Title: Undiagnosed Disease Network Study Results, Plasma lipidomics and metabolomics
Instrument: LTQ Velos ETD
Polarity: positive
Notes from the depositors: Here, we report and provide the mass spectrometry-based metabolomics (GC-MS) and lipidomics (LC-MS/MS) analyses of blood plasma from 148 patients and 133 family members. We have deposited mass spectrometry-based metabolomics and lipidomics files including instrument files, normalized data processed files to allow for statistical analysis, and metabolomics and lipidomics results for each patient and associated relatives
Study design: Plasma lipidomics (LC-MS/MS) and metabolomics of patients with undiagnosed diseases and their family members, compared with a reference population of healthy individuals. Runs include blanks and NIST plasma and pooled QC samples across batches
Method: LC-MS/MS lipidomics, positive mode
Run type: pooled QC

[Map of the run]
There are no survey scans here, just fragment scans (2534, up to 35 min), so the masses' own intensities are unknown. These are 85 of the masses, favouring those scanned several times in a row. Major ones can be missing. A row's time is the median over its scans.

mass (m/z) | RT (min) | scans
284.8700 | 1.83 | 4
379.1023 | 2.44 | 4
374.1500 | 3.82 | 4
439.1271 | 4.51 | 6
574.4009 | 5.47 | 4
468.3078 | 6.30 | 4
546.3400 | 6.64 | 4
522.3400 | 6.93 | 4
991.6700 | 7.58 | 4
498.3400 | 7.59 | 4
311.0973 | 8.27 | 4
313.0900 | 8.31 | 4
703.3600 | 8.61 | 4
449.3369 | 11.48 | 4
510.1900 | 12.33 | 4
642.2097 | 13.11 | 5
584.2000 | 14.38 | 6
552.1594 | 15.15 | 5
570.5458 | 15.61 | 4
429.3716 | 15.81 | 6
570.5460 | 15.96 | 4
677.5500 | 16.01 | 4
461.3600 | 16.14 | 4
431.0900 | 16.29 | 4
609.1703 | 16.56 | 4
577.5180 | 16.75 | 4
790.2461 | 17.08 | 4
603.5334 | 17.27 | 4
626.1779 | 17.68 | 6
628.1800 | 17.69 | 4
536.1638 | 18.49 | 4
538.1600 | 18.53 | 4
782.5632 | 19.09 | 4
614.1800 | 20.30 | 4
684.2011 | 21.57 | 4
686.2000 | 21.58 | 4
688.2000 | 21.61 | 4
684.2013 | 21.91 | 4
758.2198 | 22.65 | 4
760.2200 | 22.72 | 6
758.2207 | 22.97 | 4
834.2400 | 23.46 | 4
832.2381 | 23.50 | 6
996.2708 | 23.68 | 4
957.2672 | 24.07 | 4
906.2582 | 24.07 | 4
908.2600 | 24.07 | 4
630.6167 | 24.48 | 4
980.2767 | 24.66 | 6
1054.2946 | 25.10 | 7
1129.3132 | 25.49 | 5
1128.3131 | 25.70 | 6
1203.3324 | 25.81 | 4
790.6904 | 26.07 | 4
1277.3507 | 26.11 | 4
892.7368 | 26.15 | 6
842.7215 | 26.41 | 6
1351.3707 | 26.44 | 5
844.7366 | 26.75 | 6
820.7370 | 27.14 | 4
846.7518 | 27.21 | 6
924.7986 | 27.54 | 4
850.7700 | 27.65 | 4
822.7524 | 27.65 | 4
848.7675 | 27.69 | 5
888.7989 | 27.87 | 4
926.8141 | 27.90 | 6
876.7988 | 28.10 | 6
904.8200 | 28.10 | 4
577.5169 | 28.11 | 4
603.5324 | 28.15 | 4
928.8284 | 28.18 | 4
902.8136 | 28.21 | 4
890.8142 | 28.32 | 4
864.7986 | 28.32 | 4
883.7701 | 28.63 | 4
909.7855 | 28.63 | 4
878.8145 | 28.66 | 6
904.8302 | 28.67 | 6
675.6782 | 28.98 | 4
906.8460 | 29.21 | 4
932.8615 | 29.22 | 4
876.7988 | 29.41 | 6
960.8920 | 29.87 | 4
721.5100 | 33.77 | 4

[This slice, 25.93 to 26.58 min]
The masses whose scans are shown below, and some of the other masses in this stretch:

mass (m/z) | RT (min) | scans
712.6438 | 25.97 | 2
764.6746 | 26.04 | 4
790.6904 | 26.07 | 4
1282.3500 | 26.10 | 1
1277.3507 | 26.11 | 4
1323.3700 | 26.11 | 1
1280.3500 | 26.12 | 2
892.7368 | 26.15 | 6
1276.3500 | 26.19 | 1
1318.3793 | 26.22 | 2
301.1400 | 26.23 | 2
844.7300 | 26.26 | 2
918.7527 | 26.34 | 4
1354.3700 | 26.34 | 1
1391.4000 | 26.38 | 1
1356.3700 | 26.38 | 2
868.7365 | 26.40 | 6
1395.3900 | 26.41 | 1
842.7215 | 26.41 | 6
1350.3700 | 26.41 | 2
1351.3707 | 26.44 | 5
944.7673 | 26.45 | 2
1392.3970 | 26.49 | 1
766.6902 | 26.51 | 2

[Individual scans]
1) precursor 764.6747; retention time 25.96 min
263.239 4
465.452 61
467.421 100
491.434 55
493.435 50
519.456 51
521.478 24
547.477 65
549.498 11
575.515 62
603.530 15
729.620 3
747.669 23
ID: Ion formula C47H90NO6+; adduct and structure open.

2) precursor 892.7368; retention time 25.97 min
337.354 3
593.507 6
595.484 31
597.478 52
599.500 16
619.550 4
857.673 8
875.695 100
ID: Ion formula probably C57H98NO6+. This scan alone may not settle the call.

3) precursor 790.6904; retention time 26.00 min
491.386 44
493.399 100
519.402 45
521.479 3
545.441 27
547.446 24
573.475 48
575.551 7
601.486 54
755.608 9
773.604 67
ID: Ion formula probably C49H92NO6+. Much of the strong signal is not assigned to this ion.

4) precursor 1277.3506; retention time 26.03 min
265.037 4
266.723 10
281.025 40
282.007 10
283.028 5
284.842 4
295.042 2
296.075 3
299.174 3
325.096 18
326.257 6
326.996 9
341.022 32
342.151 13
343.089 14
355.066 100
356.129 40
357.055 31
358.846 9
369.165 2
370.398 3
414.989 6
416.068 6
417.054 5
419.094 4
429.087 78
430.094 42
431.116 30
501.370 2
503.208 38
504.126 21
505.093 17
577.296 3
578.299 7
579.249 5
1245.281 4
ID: Reads as siloxane background ion. This scan alone may not settle the call.

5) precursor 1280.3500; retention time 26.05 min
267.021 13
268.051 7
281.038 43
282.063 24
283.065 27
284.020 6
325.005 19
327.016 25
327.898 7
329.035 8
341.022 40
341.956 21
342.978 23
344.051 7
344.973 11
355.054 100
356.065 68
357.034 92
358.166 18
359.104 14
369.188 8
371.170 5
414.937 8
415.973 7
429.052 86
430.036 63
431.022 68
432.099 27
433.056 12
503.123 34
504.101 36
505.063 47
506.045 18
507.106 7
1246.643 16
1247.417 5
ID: Reads as siloxane background ion. This scan alone may not settle the call.

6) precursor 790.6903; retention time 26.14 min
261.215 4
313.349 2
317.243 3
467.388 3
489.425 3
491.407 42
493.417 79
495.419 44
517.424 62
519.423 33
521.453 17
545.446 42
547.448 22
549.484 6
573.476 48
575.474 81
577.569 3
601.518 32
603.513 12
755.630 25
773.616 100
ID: Ion formula probably C49H92NO6+. This scan alone may not settle the call.

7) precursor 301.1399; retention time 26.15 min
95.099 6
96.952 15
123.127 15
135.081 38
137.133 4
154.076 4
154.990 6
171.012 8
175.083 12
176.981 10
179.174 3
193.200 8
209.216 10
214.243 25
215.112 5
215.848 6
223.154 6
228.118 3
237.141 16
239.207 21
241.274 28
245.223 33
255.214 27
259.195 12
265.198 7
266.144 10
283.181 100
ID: Ion formula probably C16H22NaO4+. This scan alone may not settle the call.

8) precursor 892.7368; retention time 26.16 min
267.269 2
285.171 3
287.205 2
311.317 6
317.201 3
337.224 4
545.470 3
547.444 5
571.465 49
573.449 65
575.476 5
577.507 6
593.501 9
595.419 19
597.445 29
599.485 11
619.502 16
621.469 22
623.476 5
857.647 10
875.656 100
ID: Ion formula probably C57H98NO6+.

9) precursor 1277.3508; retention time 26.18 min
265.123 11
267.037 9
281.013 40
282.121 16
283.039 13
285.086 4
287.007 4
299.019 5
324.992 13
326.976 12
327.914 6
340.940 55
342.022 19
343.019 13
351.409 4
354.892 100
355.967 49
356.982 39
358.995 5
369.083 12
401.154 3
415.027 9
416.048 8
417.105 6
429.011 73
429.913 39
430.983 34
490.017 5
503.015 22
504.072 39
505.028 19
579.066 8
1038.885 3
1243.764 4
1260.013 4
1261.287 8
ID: Reads as siloxane background ion. This scan alone may not settle the call.

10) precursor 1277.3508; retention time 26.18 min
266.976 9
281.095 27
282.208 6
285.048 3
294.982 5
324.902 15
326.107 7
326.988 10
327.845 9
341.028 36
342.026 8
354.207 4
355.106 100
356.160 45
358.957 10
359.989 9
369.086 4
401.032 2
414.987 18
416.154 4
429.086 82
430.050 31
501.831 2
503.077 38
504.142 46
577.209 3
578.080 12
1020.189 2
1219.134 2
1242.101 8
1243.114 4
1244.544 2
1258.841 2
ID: Reads as siloxane background ion. This scan alone may not settle the call.

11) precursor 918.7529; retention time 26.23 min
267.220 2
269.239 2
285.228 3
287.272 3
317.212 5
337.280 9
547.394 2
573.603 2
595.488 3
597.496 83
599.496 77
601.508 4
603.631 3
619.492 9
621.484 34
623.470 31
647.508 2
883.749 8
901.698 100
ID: Ion formula probably C59H100NO6+.

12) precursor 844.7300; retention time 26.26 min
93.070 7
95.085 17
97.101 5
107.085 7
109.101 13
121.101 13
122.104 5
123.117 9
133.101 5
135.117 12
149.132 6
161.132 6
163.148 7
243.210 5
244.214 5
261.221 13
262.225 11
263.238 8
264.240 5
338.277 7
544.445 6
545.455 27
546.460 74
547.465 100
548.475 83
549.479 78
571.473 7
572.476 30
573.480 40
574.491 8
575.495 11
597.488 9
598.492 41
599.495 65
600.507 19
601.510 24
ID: Ion formula probably C53H96NO6+. What was isolated is the M+2 isotope of that ion.

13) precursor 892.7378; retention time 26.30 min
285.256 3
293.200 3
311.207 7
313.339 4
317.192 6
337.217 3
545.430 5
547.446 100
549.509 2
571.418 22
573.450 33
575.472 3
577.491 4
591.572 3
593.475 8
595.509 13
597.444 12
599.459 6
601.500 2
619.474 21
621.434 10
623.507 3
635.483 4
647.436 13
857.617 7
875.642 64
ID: Ion formula probably C57H98NO6+.

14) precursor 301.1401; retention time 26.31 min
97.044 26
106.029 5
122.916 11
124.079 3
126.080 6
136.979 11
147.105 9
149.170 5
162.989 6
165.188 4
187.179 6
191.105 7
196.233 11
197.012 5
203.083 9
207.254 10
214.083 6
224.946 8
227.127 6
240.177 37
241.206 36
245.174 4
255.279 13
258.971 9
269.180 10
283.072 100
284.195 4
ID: Ion formula probably C16H22NaO4+. This scan alone may not settle the call.

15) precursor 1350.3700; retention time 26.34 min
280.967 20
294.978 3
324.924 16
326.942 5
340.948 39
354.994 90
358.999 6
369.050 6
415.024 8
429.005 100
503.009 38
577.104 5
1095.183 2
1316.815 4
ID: Reads as siloxane background ion. This scan alone may not settle the call.

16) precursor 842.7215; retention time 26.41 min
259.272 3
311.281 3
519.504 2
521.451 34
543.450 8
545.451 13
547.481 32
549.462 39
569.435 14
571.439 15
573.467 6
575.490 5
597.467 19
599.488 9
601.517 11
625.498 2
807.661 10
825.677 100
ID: Ion formula C53H96NO6+; adduct and structure open.

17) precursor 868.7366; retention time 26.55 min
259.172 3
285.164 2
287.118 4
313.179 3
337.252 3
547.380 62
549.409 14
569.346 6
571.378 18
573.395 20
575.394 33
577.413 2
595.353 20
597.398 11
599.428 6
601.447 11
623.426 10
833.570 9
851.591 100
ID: Ion formula probably C55H98NO6+. Much of the strong signal is not assigned to this ion.

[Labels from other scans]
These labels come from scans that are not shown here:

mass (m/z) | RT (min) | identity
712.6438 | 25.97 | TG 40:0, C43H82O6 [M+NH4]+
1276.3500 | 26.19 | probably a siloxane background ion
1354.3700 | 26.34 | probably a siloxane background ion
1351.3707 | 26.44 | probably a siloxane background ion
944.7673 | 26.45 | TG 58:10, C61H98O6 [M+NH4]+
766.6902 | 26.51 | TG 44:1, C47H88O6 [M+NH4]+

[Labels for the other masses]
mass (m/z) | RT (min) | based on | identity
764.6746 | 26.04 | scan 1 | probably C47H90NO6+
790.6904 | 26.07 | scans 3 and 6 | tentatively C49H92NO6+ (the spectrum may be mixed)
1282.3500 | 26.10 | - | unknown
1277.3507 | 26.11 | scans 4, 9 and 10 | probably a siloxane background ion
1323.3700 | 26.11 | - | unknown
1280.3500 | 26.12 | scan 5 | probably a siloxane background ion
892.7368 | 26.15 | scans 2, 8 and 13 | tentatively C57H98NO6+
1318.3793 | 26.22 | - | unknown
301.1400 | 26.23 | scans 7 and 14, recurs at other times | tentatively C16H22NaO4+ (perhaps background, or a peak's tail)
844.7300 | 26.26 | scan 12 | perhaps an isotope peak of C53H96NO6+
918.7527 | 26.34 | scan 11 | tentatively C59H100NO6+
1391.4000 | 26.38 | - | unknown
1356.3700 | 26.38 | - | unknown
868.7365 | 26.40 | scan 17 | tentatively C55H98NO6+ (the spectrum may be mixed)
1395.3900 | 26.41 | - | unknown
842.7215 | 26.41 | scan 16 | probably C53H96NO6+
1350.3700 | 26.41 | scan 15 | probably a siloxane background ion
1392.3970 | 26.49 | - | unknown